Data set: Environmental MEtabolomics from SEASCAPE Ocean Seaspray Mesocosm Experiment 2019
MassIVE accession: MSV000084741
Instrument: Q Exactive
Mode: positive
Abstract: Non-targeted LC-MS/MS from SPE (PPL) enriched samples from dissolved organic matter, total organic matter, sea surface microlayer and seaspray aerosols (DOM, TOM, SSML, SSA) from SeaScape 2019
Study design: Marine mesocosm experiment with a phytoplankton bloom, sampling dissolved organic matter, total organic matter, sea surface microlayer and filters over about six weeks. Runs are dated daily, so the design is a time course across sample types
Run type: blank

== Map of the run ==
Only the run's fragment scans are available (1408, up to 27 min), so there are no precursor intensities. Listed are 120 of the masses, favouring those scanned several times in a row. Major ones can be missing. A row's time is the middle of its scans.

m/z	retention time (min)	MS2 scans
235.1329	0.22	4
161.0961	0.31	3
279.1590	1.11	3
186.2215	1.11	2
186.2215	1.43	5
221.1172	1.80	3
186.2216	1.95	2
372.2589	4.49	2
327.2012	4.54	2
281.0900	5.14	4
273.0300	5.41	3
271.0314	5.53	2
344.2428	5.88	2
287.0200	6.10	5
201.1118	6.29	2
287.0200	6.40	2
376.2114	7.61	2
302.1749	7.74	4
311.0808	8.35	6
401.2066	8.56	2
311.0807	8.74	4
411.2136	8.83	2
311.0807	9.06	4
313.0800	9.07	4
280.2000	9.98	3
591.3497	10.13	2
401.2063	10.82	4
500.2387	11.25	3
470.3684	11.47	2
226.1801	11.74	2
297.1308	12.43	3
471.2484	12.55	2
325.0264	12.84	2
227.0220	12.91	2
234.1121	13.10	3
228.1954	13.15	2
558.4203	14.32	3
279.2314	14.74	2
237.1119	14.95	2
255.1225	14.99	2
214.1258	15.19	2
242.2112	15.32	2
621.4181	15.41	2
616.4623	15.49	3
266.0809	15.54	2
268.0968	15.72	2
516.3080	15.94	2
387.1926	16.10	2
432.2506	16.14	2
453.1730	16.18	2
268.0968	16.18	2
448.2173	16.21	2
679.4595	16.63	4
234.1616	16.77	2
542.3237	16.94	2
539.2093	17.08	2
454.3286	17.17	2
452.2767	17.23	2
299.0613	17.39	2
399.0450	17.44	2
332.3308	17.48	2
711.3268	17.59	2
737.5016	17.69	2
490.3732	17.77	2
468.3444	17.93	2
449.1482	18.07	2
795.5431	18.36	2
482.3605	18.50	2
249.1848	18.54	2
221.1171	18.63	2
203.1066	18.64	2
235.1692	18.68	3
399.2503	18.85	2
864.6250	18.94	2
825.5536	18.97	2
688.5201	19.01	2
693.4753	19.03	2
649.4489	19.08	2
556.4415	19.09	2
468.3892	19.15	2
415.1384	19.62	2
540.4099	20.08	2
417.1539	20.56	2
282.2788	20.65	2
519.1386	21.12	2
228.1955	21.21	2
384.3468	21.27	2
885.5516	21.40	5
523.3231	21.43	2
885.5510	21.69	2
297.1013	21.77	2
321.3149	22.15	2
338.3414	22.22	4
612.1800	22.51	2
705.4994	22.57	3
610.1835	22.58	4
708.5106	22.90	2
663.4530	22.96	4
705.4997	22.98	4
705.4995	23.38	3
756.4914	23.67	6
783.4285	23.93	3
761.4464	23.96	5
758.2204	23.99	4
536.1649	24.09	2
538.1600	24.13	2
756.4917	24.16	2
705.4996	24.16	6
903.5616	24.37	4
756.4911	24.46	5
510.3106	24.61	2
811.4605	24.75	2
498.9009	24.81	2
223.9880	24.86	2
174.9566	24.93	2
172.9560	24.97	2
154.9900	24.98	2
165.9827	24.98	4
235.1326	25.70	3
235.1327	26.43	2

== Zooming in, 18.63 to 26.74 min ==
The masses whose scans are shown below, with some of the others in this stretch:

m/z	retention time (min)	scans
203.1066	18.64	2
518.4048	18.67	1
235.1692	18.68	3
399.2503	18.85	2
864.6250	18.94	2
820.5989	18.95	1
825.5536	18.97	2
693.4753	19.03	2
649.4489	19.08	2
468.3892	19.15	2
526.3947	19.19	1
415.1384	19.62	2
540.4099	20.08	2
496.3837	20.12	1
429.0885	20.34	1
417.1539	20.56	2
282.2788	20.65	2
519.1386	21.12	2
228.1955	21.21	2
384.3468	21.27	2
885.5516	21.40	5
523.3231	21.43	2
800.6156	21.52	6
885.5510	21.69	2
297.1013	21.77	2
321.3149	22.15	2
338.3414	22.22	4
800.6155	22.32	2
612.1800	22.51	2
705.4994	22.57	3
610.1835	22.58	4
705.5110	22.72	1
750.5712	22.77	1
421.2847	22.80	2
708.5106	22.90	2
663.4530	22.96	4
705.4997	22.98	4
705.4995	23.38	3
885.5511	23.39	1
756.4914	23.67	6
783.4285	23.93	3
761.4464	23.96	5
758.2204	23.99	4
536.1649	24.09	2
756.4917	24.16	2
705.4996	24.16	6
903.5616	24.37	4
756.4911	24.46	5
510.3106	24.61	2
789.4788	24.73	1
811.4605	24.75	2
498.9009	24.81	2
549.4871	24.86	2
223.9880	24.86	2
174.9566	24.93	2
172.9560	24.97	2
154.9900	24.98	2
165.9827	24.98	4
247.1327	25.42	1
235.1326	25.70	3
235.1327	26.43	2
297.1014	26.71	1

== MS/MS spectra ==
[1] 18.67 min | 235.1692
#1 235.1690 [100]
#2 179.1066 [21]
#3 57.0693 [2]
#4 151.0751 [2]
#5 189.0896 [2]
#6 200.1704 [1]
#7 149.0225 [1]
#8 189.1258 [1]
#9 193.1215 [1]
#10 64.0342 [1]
Likely formula C15H22O2 ([M+H]+, ion C15H23O2+). Estimated probability 0.83.
Peak formulas, by exact mass:
  57.0693: C4H9+
  151.0751: C9H11O2+
  179.1066: C11H15O2+
  193.1215: C12H17O2+
  235.1690: C15H23O2+ (precursor)

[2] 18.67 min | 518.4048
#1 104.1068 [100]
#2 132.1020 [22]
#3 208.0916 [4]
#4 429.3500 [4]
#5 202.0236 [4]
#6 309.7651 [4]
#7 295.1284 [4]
[M+H]+ of C28H55NO7; a weak lead is LDGCC 18:0, CCCCCCCCCCCCCCCCCC(=O)OCC(O)COC(OCC[N+](C)(C)C)C(=O)[O-] or something close to it. A better scan would help confirm this. Estimated probability 0.59.
Peak formulas, by exact mass:
  104.1068: C5H14NO+
  132.1020: C6H14NO2+

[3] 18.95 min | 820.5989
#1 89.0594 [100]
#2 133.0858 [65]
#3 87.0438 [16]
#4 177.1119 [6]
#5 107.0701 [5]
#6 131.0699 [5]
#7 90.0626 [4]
[M+NH4]+ of C40H82O15; a weak lead is CCCCCCCCCCCCOCCOCCOCCOCCOCCOCCOCCOCCOCCOCCOCCOCCOCCOCCO or something close to it. Estimated probability 0.54. Likely class: Organooxygen compounds.
Peak formulas, by exact mass:
  87.0438: C4H7O2+
  89.0594: C4H9O2+
  107.0701: C4H11O3+
  131.0699: C6H11O3+
  133.0858: C6H13O3+
  177.1119: C8H17O4+

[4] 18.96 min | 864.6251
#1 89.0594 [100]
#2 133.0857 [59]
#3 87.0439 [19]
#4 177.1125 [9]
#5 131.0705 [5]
[M+NH4]+ of C42H86O16; a weak lead is CCCCCCCCCCCCOCCOCCOCCOCCOCCOCCOCCOCCOCCOCCOCCOCCOCCOCCOCCO or something close to it. Estimated probability 0.50.
Peak formulas, by exact mass:
  87.0439: C4H7O2+
  89.0594: C4H9O2+
  131.0705: C6H11O3+
  133.0857: C6H13O3+
  177.1125: C8H17O4+

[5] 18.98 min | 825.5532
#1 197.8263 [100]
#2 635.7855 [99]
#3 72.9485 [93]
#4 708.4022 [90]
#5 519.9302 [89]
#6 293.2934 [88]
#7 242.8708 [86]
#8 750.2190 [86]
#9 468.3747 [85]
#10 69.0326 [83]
Comes out with scan 3, and the two masses fit one molecule, C40H82O15, as [M+NH4]+ there and [M+Na]+ here. So this ion is probably C40H82NaO15+.

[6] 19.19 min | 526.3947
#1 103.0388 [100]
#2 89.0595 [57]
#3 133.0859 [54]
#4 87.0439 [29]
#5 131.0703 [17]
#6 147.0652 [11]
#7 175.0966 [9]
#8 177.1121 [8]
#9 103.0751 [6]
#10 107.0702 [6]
Likely formula C26H52O9 ([M+NH4]+, ion C26H56NO9+). Estimated probability 0.99. Likely class: Carboxylic acids and derivatives.
Chance of each structure for C26H52O9 [M+NH4]+:
  CCCCCCCCCCCCOC(=O)COCCOCCOCCOCCOCCOCCO (in silico), p=12%
  something else, p=88%
Peak formulas, by exact mass:
  87.0439: C4H7O2+
  89.0595: C4H9O2+
  103.0388: C4H7O3+
  103.0751: C5H11O2+
  107.0702: C4H11O3+
  131.0703: C6H11O3+
  133.0859: C6H13O3+
  147.0652: C6H11O4+
  175.0966: C8H15O4+
  177.1121: C8H17O4+

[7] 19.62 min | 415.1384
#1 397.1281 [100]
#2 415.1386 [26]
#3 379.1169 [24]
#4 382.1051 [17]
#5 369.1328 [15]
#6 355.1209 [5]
Likely formula C22H22O8 ([M+H]+, ion C22H23O8+). Estimated probability 0.95.
Peak formulas, by exact mass:
  369.1328: C21H21O6+
  379.1169: C22H19O6+
  382.1051: C21H18O7+•
  397.1281: C22H21O7+
  415.1386: C22H23O8+ (precursor)

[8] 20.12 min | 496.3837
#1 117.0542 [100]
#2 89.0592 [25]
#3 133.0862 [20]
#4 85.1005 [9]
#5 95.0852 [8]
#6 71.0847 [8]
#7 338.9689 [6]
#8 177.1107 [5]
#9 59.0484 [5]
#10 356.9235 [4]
Likely formula C25H50O8 ([M+NH4]+, ion C25H54NO8+). Estimated probability 0.94.
Chance of each structure for C25H50O8 [M+NH4]+:
  CCCCCCCCCCCCOCCOCCOCCOCCOCCOCC(=O)OC, p=55%
  something else, p=45%
Peak formulas, by exact mass:
  59.0484: C3H7O+
  71.0847: C5H11+
  85.1005: C6H13+
  89.0592: C4H9O2+
  95.0852: C7H11+
  117.0542: C5H9O3+
  133.0862: C6H13O3+

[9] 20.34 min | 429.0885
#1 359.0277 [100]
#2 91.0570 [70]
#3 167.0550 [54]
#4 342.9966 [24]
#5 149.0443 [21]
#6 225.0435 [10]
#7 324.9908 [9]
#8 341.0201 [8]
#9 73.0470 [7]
Likely siloxane background ion. Estimated probability 0.95.

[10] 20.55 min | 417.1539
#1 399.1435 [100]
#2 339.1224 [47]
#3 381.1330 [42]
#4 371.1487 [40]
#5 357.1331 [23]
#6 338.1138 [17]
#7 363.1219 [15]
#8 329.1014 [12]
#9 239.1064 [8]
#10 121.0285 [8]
Likely formula C22H24O8 ([M+H]+, ion C22H25O8+). Estimated probability 0.99.
Peak formulas, by exact mass:
  121.0285: C7H5O2+
  239.1064: C16H15O2+
  329.1014: C18H17O6+
  338.1138: C20H18O5+•
  339.1224: C20H19O5+
  357.1331: C20H21O6+
  363.1219: C22H19O5+
  371.1487: C21H23O6+
  381.1330: C22H21O6+
  399.1435: C22H23O7+

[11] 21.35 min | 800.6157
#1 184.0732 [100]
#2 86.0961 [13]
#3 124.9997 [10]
The ion is C45H87NO8P+. Estimated probability 1.00. Likely class: Glycerophospholipids.
Peak formulas, by exact mass:
  86.0961: C5H12N+
  124.9997: C2H6O4P+
  184.0732: C5H15NO4P+

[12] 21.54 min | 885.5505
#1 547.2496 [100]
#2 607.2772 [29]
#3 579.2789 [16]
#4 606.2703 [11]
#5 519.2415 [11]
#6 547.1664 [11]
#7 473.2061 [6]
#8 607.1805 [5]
Best ion formula, uncertain: C55H73N4O6+. A better scan would help confirm this.

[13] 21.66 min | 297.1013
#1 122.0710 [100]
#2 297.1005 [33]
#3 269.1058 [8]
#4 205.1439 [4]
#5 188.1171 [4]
Best ion formula, uncertain: C12H17N4O3S+. Estimated probability 0.78.
Peak formulas, by exact mass:
  122.0710: C6H8N3+
  188.1171: C11H14N3+
  205.1439: C11H17N4+
  269.1058: C11H17N4O2S+
  297.1005: C12H17N4O3S+ (precursor)

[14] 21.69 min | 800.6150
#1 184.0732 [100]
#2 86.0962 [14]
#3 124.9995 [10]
Likely formula C45H86NO8P ([M+H]+, ion C45H87NO8P+). Estimated probability 0.98. Likely class: Glycerophospholipids.
Peak formulas, by exact mass:
  86.0962: C5H12N+
  124.9995: C2H6O4P+
  184.0732: C5H15NO4P+

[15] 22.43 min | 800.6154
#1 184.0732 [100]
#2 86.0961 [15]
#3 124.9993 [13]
The ion is C45H87NO8P+. Estimated probability 1.00. Likely class: Glycerophospholipids.
Peak formulas, by exact mass:
  86.0961: C5H12N+
  124.9993: C2H6O4P+
  184.0732: C5H15NO4P+

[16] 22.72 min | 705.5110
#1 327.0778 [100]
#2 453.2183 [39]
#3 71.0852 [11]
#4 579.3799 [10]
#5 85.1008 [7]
By mass alone: 85.1008 C6H13+, 71.0852 C5H11+. Formula: undetermined. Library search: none.

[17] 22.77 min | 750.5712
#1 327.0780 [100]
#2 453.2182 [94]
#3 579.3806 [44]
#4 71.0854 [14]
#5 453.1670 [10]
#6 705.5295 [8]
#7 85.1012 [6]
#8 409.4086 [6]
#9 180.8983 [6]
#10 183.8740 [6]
By mass alone: 85.1012 C6H13+, 71.0854 C5H11+. Formula: undetermined. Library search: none.

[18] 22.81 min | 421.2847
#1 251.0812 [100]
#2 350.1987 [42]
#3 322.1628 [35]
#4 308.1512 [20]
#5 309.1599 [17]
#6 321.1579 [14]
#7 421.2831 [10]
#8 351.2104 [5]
Likely formula C27H36N2O2 ([M+H]+, ion C27H37N2O2+). Estimated probability 0.99. Likely class: Anthracenes.
Chance of each structure for C27H36N2O2 [M+H]+:
  1-(2-ethylhexylamino)-4-(pentylamino)anthracene-9,10-dione, CCCCCNc1ccc(NCC(CC)CCCC)c2c1C(=O)c1ccccc1C2=O, p=10%
  CCCCCCCCNc1ccc(NCCCCC)c2c1C(=O)c1ccccc1C2=O (in silico), p=9%
  CCCCC(CC)CNc1ccc(NCCC(C)C)c2c1C(=O)c1ccccc1C2=O, p=9%
  something else, p=72%
Peak formulas, by exact mass:
  251.0812: C15H11N2O2+
  308.1512: C19H20N2O2+•
  309.1599: C19H21N2O2+
  350.1987: C22H26N2O2+•
  421.2831: C27H37N2O2+ (precursor)

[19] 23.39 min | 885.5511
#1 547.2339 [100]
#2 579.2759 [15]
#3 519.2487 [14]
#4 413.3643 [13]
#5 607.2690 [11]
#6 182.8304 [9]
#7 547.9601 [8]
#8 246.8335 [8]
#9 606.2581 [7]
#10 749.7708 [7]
Best ion formula, uncertain: C55H73N4O6+. Estimated probability 0.63. Likely class: Tetrapyrroles and derivatives.
Chance of each structure for C55H72N4O6 [M+H]+:
  Pheophytin-b, C=Cc1c(C)c2cc3nc(c4c5[nH]c(cc6nc(cc1[nH]2)C(C=O)=C6CC)c(C)c5C(=O)C4C(=O)OC)C(CCC(=O)OCC=C(C)CCCC(C)CCCC(C)CCCC(C)C)C3C, p=15%
  C=CC1=C(C)c2cc3[nH]c(c4c5nc(cc6[nH]c(cc1n2)c(C=O)c6CC)C(C)=C5C(=O)C4C(=O)OC)C(CCC(=O)OCC=C(C)CCCC(C)CCCC(C)CCCC(C)C)C3C, p=4%
  something else, p=81%
Peak formulas, by exact mass:
  413.3643: C26H45N4+
  519.2487: C30H35N2O6+
  547.2339: C33H31N4O4+
  579.2759: C40H37NO3+•
  606.2581: C36H36N3O6+
  607.2690: C36H37N3O6+•

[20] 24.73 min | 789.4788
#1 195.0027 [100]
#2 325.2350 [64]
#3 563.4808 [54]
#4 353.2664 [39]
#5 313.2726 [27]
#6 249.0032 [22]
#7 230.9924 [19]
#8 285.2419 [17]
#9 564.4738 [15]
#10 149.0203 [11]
Best ion formula, uncertain: C39H74NaO12S+. Estimated probability 0.82. Likely class: Glycerolipids. A better scan would help confirm this.
Peak formulas, by exact mass:
  149.0203: C6H6NaO3+
  285.2419: C17H33O3+
  313.2726: C19H37O3+
  325.2350: C17H34NaO4+
  353.2664: C19H38NaO4+

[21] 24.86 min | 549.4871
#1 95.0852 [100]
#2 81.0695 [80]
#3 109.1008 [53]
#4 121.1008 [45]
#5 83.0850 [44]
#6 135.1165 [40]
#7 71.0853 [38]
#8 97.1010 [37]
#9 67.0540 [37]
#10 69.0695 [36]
Likely formula C35H66O5 ([M+H-H2O]+, ion C35H65O4+). Estimated probability 0.97. Likely class: Glycerolipids.
Peak formulas, by exact mass:
  67.0540: C5H7+
  69.0695: C5H9+
  71.0853: C5H11+
  81.0695: C6H9+
  83.0850: C6H11+
  95.0852: C7H11+
  97.1010: C7H13+
  109.1008: C8H13+
  121.1008: C9H13+
  135.1165: C10H15+

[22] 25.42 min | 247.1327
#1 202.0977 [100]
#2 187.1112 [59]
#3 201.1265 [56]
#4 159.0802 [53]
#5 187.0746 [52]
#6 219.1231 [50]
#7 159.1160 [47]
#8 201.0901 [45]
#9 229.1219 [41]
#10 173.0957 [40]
The ion is C15H19O3+. Estimated probability 0.99.
Chance of each structure:
  C=C1C(=O)OC2C1CCC(C)C(CCC(=O)O)C2(C)O as [M+H-2H2O]+, p=11%
  Zaluzanin C, C=C1C(=O)OC2C1CCC(=C)C1CC(O)C(=C)C12 as [M+H]+, p=11%
  Arglabin, C=C1C(=O)OC2C1CCC1(C)OC13CC=C(C)C23 as [M+H]+, p=6%
  Estafiatin, C=C1C(=O)OC2C1CCC(=C)C1CC3OC3(C)C12 as [M+H]+, p=5%
  something else, p=67%
Peak formulas, by exact mass:
  159.0802: C11H11O+
  159.1160: C12H15+
  173.0957: C12H13O+
  187.0746: C12H11O2+
  187.1112: C13H15O+
  201.0901: C13H13O2+
  201.1265: C14H17O+
  202.0977: C13H14O2+•
  229.1219: C15H17O2+

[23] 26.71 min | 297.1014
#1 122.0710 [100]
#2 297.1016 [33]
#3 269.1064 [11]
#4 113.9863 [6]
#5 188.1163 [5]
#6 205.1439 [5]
Best ion formula, uncertain: C12H17N4O3S+. Estimated probability 0.78.
Peak formulas, by exact mass:
  122.0710: C6H8N3+
  205.1439: C11H17N4+
  269.1064: C11H17N4O2S+
  297.1016: C12H17N4O3S+ (precursor)

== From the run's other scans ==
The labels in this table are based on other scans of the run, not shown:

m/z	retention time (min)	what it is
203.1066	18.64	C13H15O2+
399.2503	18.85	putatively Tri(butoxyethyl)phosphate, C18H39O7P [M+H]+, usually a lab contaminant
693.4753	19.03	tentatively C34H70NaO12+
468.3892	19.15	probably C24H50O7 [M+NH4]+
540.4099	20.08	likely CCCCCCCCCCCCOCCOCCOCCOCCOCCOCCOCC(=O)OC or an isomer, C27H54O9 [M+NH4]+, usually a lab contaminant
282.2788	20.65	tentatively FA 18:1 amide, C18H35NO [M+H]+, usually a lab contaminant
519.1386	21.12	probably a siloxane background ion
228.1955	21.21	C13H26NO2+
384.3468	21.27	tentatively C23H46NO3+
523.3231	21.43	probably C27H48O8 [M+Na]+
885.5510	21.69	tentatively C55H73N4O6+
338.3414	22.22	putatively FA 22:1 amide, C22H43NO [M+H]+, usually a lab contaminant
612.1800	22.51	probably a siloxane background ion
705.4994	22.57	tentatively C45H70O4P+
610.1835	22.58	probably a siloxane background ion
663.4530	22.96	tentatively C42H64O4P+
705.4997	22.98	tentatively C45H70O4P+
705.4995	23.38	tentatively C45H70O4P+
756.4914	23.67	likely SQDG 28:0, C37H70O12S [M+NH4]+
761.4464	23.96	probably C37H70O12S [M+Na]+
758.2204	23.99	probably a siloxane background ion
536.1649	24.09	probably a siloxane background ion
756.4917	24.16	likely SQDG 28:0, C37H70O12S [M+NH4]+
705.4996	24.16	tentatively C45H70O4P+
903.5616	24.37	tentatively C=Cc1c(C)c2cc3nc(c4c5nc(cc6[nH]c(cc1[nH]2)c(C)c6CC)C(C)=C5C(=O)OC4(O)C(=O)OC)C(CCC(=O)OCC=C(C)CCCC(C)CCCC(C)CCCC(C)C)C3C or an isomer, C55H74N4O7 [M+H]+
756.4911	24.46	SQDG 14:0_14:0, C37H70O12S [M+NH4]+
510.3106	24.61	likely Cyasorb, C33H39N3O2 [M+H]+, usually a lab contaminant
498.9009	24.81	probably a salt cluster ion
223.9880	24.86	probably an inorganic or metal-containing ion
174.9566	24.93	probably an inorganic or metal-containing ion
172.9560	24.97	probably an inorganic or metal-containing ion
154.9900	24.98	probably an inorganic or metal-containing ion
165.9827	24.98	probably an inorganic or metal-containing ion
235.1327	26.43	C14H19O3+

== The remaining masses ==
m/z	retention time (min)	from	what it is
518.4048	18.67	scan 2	tentatively LDGCC 18:0 or an isomer, C28H55NO7 [M+H]+
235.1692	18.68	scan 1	probably C15H22O2 [M+H]+
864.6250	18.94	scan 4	tentatively CCCCCCCCCCCCOCCOCCOCCOCCOCCOCCOCCOCCOCCOCCOCCOCCOCCOCCOCCO or an isomer, C42H86O16 [M+NH4]+, usually a lab contaminant
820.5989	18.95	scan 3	tentatively CCCCCCCCCCCCOCCOCCOCCOCCOCCOCCOCCOCCOCCOCCOCCOCCOCCOCCO or an isomer, C40H82O15 [M+NH4]+, usually a lab contaminant
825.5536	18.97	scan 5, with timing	probably [M+Na]+ of the molecule that gives 820.5989 (C40H82O15), usually a lab contaminant
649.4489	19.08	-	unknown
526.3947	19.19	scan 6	probably C26H52O9 [M+NH4]+
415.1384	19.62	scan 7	probably C22H22O8 [M+H]+
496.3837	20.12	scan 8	probably C25H50O8 [M+NH4]+
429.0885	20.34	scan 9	probably a siloxane background ion
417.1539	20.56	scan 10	probably C22H24O8 [M+H]+
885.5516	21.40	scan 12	tentatively C55H73N4O6+
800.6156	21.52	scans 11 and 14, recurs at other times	probably C45H86NO8P [M+H]+ (perhaps background, or a peak's tail)
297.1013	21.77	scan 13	tentatively C12H17N4O3S+
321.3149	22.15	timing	probably [M+H-NH3]+ of the molecule that gives 338.3414 (putatively FA 22:1 amide), usually a lab contaminant
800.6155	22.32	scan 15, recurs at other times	C45H87NO8P+ (perhaps background, or a peak's tail)
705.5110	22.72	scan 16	unknown
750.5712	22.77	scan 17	unknown
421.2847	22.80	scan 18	probably C27H36N2O2 [M+H]+
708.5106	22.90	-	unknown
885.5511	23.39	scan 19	tentatively C55H73N4O6+
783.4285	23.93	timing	probably [M+2Na-H]+ of the molecule that gives 761.4464 (C37H70O12S)
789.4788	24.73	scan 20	tentatively C39H74NaO12S+
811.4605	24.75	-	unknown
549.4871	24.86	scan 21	probably C35H66O5 [M+H-H2O]+
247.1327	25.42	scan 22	C15H19O3+
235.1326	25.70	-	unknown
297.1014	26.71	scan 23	tentatively C12H17N4O3S+

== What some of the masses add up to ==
- At 18.95 min, 2 masses probably come from one molecule, tentatively CCCCCCCCCCCCOCCOCCOCCOCCOCCOCCOCCOCCOCCOCCOCCOCCOCCOCCO or an isomer (C40H82O15), usually a lab contaminant: 820.5989 [M+NH4]+ and 825.5536 [M+Na]+.
- At 22.22 min, 2 masses probably come from one molecule, putatively FA 22:1 amide (C22H43NO), usually a lab contaminant: 338.3414 [M+H]+ and 321.3149 [M+H-NH3]+.
- At 23.96 min, 2 masses probably come from one molecule, C37H70O12S: 761.4464 [M+Na]+ and 783.4285 [M+2Na-H]+.